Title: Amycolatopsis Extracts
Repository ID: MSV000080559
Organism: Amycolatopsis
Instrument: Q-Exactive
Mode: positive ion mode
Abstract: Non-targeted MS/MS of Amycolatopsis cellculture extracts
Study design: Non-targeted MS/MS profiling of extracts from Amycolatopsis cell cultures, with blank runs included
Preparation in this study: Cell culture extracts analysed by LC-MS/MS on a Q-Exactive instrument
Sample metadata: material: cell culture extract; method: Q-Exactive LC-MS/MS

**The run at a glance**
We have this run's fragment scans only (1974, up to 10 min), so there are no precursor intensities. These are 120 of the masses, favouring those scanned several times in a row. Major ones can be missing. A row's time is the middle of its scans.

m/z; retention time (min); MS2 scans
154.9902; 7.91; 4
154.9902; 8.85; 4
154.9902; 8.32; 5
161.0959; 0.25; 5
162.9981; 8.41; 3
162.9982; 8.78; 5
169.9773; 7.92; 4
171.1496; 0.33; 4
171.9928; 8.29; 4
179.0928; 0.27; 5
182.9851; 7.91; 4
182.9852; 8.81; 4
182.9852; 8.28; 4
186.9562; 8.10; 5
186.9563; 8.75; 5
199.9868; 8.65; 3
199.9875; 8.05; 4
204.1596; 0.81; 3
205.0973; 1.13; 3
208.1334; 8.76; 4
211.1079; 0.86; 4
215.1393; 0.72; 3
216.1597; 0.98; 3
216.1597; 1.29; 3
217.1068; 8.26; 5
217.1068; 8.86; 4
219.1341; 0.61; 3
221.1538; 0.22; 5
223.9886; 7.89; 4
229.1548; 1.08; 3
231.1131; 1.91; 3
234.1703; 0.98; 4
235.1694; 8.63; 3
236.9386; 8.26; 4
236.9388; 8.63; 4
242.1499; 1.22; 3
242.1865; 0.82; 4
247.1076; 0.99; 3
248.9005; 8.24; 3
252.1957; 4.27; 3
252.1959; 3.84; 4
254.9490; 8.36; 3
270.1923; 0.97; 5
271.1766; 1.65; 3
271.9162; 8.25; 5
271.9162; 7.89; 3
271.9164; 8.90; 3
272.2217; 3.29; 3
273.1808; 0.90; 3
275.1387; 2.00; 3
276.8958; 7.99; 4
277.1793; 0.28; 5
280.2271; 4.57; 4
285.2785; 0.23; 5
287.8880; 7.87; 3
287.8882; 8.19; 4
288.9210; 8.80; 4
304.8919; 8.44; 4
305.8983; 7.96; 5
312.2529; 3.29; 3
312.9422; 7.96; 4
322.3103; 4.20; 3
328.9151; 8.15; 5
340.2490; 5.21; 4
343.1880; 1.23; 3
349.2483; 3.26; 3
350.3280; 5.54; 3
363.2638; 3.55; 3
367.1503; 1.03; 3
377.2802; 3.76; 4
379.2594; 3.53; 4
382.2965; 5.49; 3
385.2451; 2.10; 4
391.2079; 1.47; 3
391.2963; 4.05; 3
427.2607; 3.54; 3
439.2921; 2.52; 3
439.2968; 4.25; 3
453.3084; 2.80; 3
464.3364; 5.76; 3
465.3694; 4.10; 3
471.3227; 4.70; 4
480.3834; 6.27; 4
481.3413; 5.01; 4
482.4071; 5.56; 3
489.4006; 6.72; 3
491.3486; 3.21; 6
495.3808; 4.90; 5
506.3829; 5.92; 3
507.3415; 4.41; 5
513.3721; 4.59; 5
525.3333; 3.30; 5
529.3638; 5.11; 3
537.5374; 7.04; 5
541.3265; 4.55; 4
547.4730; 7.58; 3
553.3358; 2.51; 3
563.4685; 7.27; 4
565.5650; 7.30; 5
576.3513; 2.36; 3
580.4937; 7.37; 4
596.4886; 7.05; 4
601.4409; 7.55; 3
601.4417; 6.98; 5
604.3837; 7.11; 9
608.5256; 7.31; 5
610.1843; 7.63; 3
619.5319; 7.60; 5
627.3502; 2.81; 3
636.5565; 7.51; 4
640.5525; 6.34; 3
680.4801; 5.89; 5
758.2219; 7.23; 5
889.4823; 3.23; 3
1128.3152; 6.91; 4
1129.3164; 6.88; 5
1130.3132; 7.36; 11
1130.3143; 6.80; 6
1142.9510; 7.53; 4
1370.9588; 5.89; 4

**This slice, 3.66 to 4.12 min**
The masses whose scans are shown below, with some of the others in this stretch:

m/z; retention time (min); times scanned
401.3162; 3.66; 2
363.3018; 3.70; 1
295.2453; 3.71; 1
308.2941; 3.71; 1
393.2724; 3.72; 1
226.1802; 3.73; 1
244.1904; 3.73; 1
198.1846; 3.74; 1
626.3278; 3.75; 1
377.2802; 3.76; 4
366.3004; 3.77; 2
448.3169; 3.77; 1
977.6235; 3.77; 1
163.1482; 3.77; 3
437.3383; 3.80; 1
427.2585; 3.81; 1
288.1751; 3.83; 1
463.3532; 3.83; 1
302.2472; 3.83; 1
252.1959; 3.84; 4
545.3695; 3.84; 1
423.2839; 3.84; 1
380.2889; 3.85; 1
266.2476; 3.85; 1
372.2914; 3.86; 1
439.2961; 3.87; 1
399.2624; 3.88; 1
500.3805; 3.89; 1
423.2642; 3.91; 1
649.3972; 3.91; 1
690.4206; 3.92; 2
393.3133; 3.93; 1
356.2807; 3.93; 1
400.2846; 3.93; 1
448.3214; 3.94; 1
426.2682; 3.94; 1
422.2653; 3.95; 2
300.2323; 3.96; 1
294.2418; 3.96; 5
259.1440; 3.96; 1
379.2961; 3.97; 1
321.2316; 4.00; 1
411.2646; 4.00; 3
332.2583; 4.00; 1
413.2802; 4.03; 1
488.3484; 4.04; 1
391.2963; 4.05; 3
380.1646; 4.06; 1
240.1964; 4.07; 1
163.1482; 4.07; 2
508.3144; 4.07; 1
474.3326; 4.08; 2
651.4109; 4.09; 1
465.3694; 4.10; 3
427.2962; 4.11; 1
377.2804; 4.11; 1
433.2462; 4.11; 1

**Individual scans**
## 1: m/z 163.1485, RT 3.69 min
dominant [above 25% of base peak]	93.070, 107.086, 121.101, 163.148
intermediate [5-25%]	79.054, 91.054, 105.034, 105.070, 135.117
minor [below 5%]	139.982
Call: Ion formula C12H19+; adduct and structure open. May be an in-source fragment. Estimated probability 1.00.
Annotated peaks: 163.148: C12H19+ precursor; 135.117: C10H15+ loss of C2H4; 121.101: C9H13+ loss of C3H6; 107.086: C8H11+ loss of C4H8; 105.070: C8H9+ loss of C4H10; 93.070: C7H9+ loss of C5H10; 91.054: C7H7+ loss of C5H12; 79.054: C6H7+ loss of C6H12

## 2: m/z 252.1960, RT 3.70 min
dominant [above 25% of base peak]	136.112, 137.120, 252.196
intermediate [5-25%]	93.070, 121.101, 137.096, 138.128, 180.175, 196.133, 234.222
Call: Ion formula C15H26NO2+; adduct and structure open. Estimated probability 1.00.
Annotated peaks: 252.196: C15H26NO2+ precursor; 196.133: C11H18NO2+ loss of C4H8; 180.175: C12H22N+ loss of C3H4O2; 138.128: C9H16N+; 137.096: C9H13O+; 136.112: C9H14N+; 121.101: C9H13+; 93.070: C7H9+

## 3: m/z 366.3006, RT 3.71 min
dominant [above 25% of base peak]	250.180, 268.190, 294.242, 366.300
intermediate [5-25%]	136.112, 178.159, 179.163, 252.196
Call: Ion formula C22H40NO3+; adduct and structure open. Estimated probability 0.99.
Annotated peaks: 366.300: C22H40NO3+ precursor; 294.242: C18H32NO2+ loss of C4H8O; 268.190: C15H26NO3+ loss of C7H14; 252.196: C15H26NO2+; 250.180: C15H24NO2+; 178.159: C12H20N+; 136.112: C9H14N+

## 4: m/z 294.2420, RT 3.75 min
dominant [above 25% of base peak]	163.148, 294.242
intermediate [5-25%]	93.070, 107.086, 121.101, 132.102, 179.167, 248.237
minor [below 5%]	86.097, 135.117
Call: Likely formula C18H31NO2 ([M+H]+, ion C18H32NO2+). Estimated probability 0.81. Class: Carboxylic acids and derivatives.
Annotated peaks: 294.242: C18H32NO2+ precursor; 248.237: C17H30N+ loss of CH2O2; 163.148: C12H19+; 135.117: C10H15+; 132.102: C6H14NO2+; 121.101: C9H13+; 107.086: C8H11+; 93.070: C7H9+; 86.097: C5H12N+

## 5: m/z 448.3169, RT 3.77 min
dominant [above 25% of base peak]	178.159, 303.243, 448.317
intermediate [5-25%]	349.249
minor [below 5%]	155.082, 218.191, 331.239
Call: Best ion formula, uncertain: C25H42N3O4+. Estimated probability 0.79. Class: Carboxylic acids and derivatives.
Annotated peaks: 448.317: C25H42N3O4+ precursor; 349.249: C20H33N2O3+ loss of C5H9NO; 331.239: C20H31N2O2+; 303.243: C19H31N2O+; 178.159: C12H20N+

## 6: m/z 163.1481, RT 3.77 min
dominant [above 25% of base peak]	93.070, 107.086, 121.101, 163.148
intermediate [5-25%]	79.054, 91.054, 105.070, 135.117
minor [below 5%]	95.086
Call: Ion formula C12H19+; adduct and structure open. May be an in-source fragment. Estimated probability 1.00.
Annotated peaks: 163.148: C12H19+ precursor; 135.117: C10H15+ loss of C2H4; 121.101: C9H13+ loss of C3H6; 107.086: C8H11+ loss of C4H8; 105.070: C8H9+ loss of C4H10; 93.070: C7H9+ loss of C5H10; 91.054: C7H7+ loss of C5H12; 79.054: C6H7+ loss of C6H12

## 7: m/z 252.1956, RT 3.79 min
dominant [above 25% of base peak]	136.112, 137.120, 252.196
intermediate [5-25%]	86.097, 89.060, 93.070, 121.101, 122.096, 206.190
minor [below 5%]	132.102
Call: Ion formula C15H26NO2+; adduct and structure open. Estimated probability 1.00. Class: Carboxylic acids and derivatives.
Annotated peaks: 252.196: C15H26NO2+ precursor; 206.190: C14H24N+ loss of CH2O2; 136.112: C9H14N+; 132.102: C6H14NO2+; 122.096: C8H12N+; 121.101: C9H13+; 93.070: C7H9+; 86.097: C5H12N+

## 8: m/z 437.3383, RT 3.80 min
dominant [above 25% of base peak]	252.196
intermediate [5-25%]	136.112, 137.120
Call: Ranked ion formulas (unconfirmed): C25H45N2O4+ 0.77. The first would be C25H44N2O4 as [M+H]+. If C25H45N2O4+: peaks explained: 252.196 C15H26NO2+, 136.112 C9H14N+.

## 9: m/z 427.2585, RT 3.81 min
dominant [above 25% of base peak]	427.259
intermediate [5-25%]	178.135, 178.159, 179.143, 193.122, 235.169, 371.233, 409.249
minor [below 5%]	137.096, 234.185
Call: Likely formula C25H34N2O4 ([M+H]+, ion C25H35N2O4+). Estimated probability 0.84.
Annotated peaks: 427.259: C25H35N2O4+ precursor; 409.249: C25H33N2O3+ loss of H2O; 371.233: C22H31N2O3+ loss of C3H4O; 235.169: C15H23O2+; 234.185: C15H24NO+; 193.122: C12H17O2+; 179.143: C12H19O+; 178.159: C12H20N+; 178.135: C12H18O+•; 137.096: C9H13O+

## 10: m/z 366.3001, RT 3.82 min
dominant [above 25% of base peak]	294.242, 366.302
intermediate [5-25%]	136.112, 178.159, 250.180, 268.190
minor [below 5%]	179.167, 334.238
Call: Ion formula C22H40NO3+; adduct and structure open. Estimated probability 0.99.
Annotated peaks: 366.302: C22H40NO3+ precursor; 294.242: C18H32NO2+ loss of C4H8O; 268.190: C15H26NO3+ loss of C7H14; 250.180: C15H24NO2+; 178.159: C12H20N+; 136.112: C9H14N+

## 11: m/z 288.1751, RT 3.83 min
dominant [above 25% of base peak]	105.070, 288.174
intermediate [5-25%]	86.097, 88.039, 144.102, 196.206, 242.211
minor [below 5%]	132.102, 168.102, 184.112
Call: Low-mass fragments fit 105.070 C8H9+, 88.039 C3H6NO2+, 86.097 C5H12N+. Commonly read as 86.097 (leucine or isoleucine immonium), though other structures fit.

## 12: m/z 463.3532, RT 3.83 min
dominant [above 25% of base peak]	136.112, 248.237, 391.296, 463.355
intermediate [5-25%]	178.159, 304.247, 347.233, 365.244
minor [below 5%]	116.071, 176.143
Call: Best ion formula, uncertain: C27H47N2O4+. Estimated probability 0.60.
Annotated peaks: 463.355: C27H47N2O4+ precursor; 391.296: C23H39N2O3+ loss of C4H8O; 365.244: C20H33N2O4+ loss of C7H14; 347.233: C20H31N2O3+; 248.237: C17H30N+; 178.159: C12H20N+; 136.112: C9H14N+

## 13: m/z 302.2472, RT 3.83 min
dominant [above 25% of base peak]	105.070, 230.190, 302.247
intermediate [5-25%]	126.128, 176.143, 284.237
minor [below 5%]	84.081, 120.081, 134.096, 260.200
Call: Ion formula C20H32NO+; adduct and structure open. Estimated probability 0.99.
Annotated peaks: 302.247: C20H32NO+ precursor; 284.237: C20H30N+ loss of H2O; 260.200: C17H26NO+ loss of C3H6; 230.190: C16H24N+ loss of C4H8O; 176.143: C12H18N+; 134.096: C9H12N+; 126.128: C8H16N+; 105.070: C8H9+

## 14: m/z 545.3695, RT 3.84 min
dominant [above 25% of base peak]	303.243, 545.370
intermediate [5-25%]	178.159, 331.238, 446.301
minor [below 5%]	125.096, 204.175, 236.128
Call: Ranked ion formulas (unconfirmed): C30H49N4O5+ 0.16.

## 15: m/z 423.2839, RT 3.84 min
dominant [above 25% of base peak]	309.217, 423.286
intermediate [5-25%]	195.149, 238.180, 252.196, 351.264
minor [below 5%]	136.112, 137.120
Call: Low-mass fragments fit 136.112 C9H14N+. Ranked ion formulas (unconfirmed): C23H39N2O5+ 0.16.

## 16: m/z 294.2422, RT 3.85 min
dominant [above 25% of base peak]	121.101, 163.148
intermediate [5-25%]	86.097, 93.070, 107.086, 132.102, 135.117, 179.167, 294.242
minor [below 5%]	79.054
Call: Ion formula C18H32NO2+; adduct and structure open. Estimated probability 1.00. Class: Carboxylic acids and derivatives.
Annotated peaks: 294.242: C18H32NO2+ precursor; 163.148: C12H19+; 135.117: C10H15+; 132.102: C6H14NO2+; 121.101: C9H13+; 107.086: C8H11+; 93.070: C7H9+; 86.097: C5H12N+; 79.054: C6H7+

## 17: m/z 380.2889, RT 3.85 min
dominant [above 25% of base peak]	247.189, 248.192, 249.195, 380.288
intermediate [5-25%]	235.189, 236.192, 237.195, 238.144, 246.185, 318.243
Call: No confident match or formula.

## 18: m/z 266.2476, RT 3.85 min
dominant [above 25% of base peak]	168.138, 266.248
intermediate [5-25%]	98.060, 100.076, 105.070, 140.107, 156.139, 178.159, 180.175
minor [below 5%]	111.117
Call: Ion formula C17H32NO+; adduct and structure open. Estimated probability 0.94.
Annotated peaks: 266.248: C17H32NO+ precursor; 180.175: C12H22N+ loss of C5H10O; 178.159: C12H20N+ loss of C5H12O; 168.138: C10H18NO+ loss of C7H14; 156.139: C9H18NO+; 140.107: C8H14NO+; 111.117: C8H15+; 105.070: C8H9+; 100.076: C5H10NO+; 98.060: C5H8NO+

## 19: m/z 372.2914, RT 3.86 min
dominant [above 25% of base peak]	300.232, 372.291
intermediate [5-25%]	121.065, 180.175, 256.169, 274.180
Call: Best ion formula, uncertain: C24H38NO2+. Estimated probability 0.69.
Annotated peaks: 372.291: C24H38NO2+ precursor; 300.232: C20H30NO+ loss of C4H8O; 274.180: C17H24NO2+ loss of C7H14; 256.169: C17H22NO+; 180.175: C12H22N+; 121.065: C8H9O+

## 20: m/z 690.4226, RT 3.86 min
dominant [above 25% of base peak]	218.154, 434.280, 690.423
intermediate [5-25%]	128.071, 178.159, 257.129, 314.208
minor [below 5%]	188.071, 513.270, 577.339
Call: Best ion formula, uncertain: C39H56N5O6+. Estimated probability 0.51.
Annotated peaks: 690.423: C39H56N5O6+ precursor; 513.270: C27H37N4O6+; 434.280: C27H36N3O2+; 314.208: C15H28N3O4+; 257.129: C15H17N2O2+; 218.154: C14H20NO+; 188.071: C11H10NO2+; 178.159: C12H20N+; 128.071: C6H10NO2+

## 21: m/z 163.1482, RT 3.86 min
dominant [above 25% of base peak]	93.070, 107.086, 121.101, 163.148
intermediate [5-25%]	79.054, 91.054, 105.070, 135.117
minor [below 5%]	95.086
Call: Ion formula C12H19+; adduct and structure open. Estimated probability 1.00.
Annotated peaks: 163.148: C12H19+ precursor; 135.117: C10H15+ loss of C2H4; 121.101: C9H13+ loss of C3H6; 107.086: C8H11+ loss of C4H8; 105.070: C8H9+ loss of C4H10; 93.070: C7H9+ loss of C5H10; 91.054: C7H7+ loss of C5H12; 79.054: C6H7+ loss of C6H12

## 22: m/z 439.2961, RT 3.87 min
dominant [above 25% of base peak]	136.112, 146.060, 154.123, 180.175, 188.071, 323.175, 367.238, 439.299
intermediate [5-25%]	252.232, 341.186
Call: Ion formula C27H39N2O3+; adduct and structure open. Estimated probability 0.97.
Annotated peaks: 439.299: C27H39N2O3+ precursor; 367.238: C23H31N2O2+ loss of C4H8O; 341.186: C20H25N2O3+ loss of C7H14; 323.175: C20H23N2O2+; 252.232: C16H30NO+; 188.071: C11H10NO2+; 180.175: C12H22N+; 154.123: C9H16NO+; 146.060: C9H8NO+; 136.112: C9H14N+

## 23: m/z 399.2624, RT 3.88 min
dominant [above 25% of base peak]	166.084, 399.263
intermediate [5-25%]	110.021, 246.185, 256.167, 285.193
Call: Likely formula C22H36N2O3 ([M+Na]+, ion C22H36N2NaO3+). Estimated probability 0.92. Class: Carboxylic acids and derivatives. This ion alone may not settle the call.
Annotated peaks: 399.263: C22H36N2NaO3+ precursor; 285.193: C16H26N2NaO+; 256.167: C15H23NNaO+; 246.185: C16H24NO+; 166.084: C7H13NNaO2+; 110.021: C3H5NNaO2+

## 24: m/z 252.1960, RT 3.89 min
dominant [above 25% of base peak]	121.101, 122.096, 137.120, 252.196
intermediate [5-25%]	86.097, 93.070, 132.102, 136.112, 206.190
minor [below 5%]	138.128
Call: Ion formula C15H26NO2+; adduct and structure open. Estimated probability 1.00. Class: Carboxylic acids and derivatives.
Annotated peaks: 252.196: C15H26NO2+ precursor; 206.190: C14H24N+ loss of CH2O2; 136.112: C9H14N+; 132.102: C6H14NO2+; 122.096: C8H12N+; 121.101: C9H13+; 93.070: C7H9+; 86.097: C5H12N+

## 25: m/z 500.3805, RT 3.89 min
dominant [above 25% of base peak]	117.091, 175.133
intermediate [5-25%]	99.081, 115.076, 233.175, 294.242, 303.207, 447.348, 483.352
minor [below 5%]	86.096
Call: Likely PPG (8), CC(O)COC(C)COC(C)COC(C)COC(C)COC(C)COC(C)COC(C)CO (C24H50O9, [M+NH4]+). Estimated probability 0.75. Class: Organooxygen compounds.
Chance of each structure for C24H50O9 [M+NH4]+: PPG (8), CC(O)COC(C)COC(C)COC(C)COC(C)COC(C)COC(C)COC(C)CO (75%); OCCCOCCCOCCCOCCCOCCCOCCCOCCCOCCCO (5%); CC(O)COC(C)COC(C)COC(C)COCC(C)OCC(C)OCC(C)OCC(C)O (4%); not listed (16%)
Annotated peaks: 483.352: C24H51O9+ loss of NH3; 233.175: C12H25O4+; 175.133: C9H19O3+; 117.091: C6H13O2+; 115.076: C6H11O2+; 99.081: C6H11O+

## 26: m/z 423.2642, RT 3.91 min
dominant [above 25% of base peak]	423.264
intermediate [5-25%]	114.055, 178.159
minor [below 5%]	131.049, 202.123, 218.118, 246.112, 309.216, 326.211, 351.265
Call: Ion formula C26H35N2O3+; adduct and structure open. Estimated probability 0.99. Class: Carboxylic acids and derivatives.
Annotated peaks: 423.264: C26H35N2O3+ precursor; 326.211: C21H28NO2+ loss of C5H7NO; 309.216: C17H29N2O3+; 246.112: C14H16NO3+; 218.118: C13H16NO2+; 202.123: C13H16NO+; 178.159: C12H20N+; 131.049: C9H7O+; 114.055: C5H8NO2+

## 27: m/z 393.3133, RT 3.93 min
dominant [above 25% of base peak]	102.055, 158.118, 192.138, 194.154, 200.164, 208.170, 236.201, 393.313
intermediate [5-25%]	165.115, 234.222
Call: Low-mass fragments fit 102.055 C4H8NO2+. Ranked ion formulas (unconfirmed): C23H41N2O3+ 0.49.

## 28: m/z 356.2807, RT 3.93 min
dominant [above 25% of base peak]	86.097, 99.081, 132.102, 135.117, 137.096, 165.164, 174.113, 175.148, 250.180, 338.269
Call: Likely formula C20H37NO4 ([M+H]+, ion C20H38NO4+). Estimated probability 0.83.
Annotated peaks: 338.269: C20H36NO3+ loss of H2O; 175.148: C13H19+; 174.113: C8H16NO3+; 165.164: C12H21+; 137.096: C9H13O+; 135.117: C10H15+; 132.102: C6H14NO2+; 99.081: C6H11O+; 86.097: C5H12N+

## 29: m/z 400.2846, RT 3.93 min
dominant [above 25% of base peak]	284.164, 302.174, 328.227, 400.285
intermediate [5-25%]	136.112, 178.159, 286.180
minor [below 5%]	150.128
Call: Ion formula C25H38NO3+; adduct and structure open. Estimated probability 0.99.
Annotated peaks: 400.285: C25H38NO3+ precursor; 328.227: C21H30NO2+ loss of C4H8O; 302.174: C18H24NO3+ loss of C7H14; 286.180: C18H24NO2+; 284.164: C18H22NO2+; 178.159: C12H20N+; 136.112: C9H14N+

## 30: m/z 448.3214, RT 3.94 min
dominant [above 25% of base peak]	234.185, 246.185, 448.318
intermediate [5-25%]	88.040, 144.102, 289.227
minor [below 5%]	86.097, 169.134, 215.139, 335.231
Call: Low-mass fragments fit 88.040 C3H6NO2+. Ranked ion formulas (unconfirmed): C30H42NO2+ 0.41.

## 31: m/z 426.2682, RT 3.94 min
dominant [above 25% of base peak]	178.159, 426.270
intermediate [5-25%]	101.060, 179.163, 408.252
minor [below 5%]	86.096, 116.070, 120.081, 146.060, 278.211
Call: Low-mass fragments fit 120.081 C8H10N+, 116.070 C5H10NO2+, 101.060 C5H9O2+, 86.096 C5H12N+.

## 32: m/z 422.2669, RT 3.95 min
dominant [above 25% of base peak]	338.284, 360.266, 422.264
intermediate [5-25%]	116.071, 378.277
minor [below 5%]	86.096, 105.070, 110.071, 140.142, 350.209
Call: Mass differences fit CO2 to 378.277. Low-mass fragments fit 116.071 C5H10NO2+.

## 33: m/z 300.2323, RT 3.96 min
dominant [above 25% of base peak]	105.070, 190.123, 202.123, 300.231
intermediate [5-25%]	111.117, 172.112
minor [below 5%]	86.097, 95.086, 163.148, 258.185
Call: Ion formula C20H30NO+; adduct and structure open. Estimated probability 1.00.
Annotated peaks: 300.231: C20H30NO+ precursor; 258.185: C17H24NO+ loss of C3H6; 202.123: C13H16NO+ loss of C7H14; 190.123: C12H16NO+; 172.112: C12H14N+; 163.148: C12H19+; 111.117: C8H15+; 105.070: C8H9+; 95.086: C7H11+; 86.097: C5H12N+

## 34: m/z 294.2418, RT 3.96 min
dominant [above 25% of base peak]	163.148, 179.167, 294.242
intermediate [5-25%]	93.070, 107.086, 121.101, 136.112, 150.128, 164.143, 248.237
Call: Likely formula C18H31NO2 ([M+H]+, ion C18H32NO2+). Estimated probability 0.89. Class: Carboxylic acids and derivatives.
Annotated peaks: 294.242: C18H32NO2+ precursor; 248.237: C17H30N+ loss of CH2O2; 164.143: C11H18N+; 163.148: C12H19+; 150.128: C10H16N+; 136.112: C9H14N+; 121.101: C9H13+; 107.086: C8H11+; 93.070: C7H9+

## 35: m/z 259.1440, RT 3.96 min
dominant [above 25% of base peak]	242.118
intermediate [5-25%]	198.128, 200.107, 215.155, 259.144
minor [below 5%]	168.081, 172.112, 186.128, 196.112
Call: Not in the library, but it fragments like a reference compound (O=C(O)CNCc1c[nH]c2ccccc12) offset by +54.0470 = +C4H6. Ion C15H19N2O2+, neutral C15H18N2O2. The link is tentative.
Annotated peaks: 259.144: C15H19N2O2+ precursor; 242.118: C15H16NO2+ loss of NH3; 200.107: C13H14NO+ loss of C2H5NO; 198.128: C14H16N+ loss of CH3NO2; 196.112: C14H14N+ loss of CH5NO2; 186.128: C13H16N+ loss of C2H3NO2; 172.112: C12H14N+ loss of C3H5NO2

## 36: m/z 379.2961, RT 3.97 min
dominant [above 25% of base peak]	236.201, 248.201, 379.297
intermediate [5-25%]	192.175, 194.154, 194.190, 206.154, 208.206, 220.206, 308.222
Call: Likely formula C22H38N2O3 ([M+H]+, ion C22H39N2O3+). Estimated probability 0.84.
Annotated peaks: 379.297: C22H39N2O3+ precursor; 308.222: C18H30NO3+ loss of C4H9N; 248.201: C16H26NO+; 236.201: C15H26NO+; 220.206: C15H26N+; 208.206: C14H26N+; 206.154: C13H20NO+; 194.190: C13H24N+; 194.154: C12H20NO+; 192.175: C13H22N+

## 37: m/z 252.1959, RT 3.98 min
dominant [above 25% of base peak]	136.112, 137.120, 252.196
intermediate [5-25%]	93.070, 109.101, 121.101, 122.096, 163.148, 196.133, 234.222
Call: Ion formula C15H26NO2+; adduct and structure open. Estimated probability 1.00. Class: Carboxylic acids and derivatives.
Annotated peaks: 252.196: C15H26NO2+ precursor; 196.133: C11H18NO2+ loss of C4H8; 163.148: C12H19+ loss of C3H7NO2; 136.112: C9H14N+; 122.096: C8H12N+; 121.101: C9H13+; 109.101: C8H13+; 93.070: C7H9+

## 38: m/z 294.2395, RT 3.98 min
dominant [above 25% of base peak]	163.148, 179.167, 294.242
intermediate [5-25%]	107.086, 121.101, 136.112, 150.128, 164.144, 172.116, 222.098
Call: Unassigned.

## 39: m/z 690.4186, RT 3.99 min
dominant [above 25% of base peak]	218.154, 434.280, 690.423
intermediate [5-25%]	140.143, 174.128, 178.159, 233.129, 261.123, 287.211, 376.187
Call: Low-mass fragments fit 174.128 C12H16N+, 140.143 C9H18N+.

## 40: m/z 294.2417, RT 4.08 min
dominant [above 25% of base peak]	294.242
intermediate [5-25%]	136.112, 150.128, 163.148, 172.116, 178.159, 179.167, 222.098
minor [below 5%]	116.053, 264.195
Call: Likely formula C18H31NO2 ([M+H]+, ion C18H32NO2+). Estimated probability 0.88.
Annotated peaks: 294.242: C18H32NO2+ precursor; 264.195: C16H26NO2+ loss of C2H6; 178.159: C12H20N+; 163.148: C12H19+; 150.128: C10H16N+; 136.112: C9H14N+

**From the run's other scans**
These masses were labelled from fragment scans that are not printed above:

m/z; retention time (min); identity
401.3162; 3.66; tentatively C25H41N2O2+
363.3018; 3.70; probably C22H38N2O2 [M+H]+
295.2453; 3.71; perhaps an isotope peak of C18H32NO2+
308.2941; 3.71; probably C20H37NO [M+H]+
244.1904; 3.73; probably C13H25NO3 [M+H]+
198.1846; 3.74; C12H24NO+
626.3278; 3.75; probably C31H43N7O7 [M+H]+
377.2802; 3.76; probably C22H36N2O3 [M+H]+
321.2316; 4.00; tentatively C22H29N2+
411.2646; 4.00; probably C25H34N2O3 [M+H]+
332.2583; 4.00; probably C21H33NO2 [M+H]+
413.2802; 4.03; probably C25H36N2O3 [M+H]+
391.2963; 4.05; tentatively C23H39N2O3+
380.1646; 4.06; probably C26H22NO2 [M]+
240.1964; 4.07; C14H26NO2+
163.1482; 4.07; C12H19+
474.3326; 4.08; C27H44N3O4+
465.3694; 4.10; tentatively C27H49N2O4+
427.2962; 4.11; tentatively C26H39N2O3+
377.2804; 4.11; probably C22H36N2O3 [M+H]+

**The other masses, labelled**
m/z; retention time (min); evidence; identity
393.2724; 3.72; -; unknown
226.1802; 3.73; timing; probably [M+H-H2O]+ of the molecule that gives 244.1904 (C13H25NO3)
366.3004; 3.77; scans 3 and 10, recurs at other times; C22H40NO3+ (perhaps background, or a peak's tail)
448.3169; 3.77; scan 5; tentatively C25H42N3O4+
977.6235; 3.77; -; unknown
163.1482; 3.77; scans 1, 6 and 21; C12H19+
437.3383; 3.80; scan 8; unknown
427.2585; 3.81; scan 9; probably C25H34N2O4 [M+H]+
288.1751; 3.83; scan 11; unknown
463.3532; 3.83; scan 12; tentatively C27H47N2O4+
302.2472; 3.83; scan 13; C20H32NO+
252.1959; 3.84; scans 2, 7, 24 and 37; C15H26NO2+
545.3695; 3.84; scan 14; unknown
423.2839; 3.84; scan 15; unknown
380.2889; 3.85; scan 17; unknown
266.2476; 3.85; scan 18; C17H32NO+
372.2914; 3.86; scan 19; tentatively C24H38NO2+
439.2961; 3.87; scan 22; C27H39N2O3+
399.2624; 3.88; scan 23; probably C22H36N2O3 [M+Na]+
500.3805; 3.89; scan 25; likely PPG (8), C24H50O9 [M+NH4]+, usually a lab contaminant
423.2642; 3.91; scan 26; C26H35N2O3+
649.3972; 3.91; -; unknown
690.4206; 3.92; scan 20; tentatively C39H56N5O6+
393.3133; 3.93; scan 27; unknown
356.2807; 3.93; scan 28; probably C20H37NO4 [M+H]+
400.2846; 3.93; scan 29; C25H38NO3+
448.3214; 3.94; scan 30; unknown
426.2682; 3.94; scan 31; unknown
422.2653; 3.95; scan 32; unknown
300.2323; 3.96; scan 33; C20H30NO+
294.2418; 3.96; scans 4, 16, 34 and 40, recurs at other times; probably C18H31NO2 [M+H]+ (perhaps background, or a peak's tail)
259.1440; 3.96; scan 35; C15H19N2O2+
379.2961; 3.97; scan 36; probably C22H38N2O3 [M+H]+
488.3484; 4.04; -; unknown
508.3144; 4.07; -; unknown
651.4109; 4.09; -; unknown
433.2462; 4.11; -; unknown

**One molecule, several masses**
- At 3.73 min, 2 masses probably come from one molecule, C13H25NO3: 244.1904 [M+H]+ and 226.1802 [M+H-H2O]+.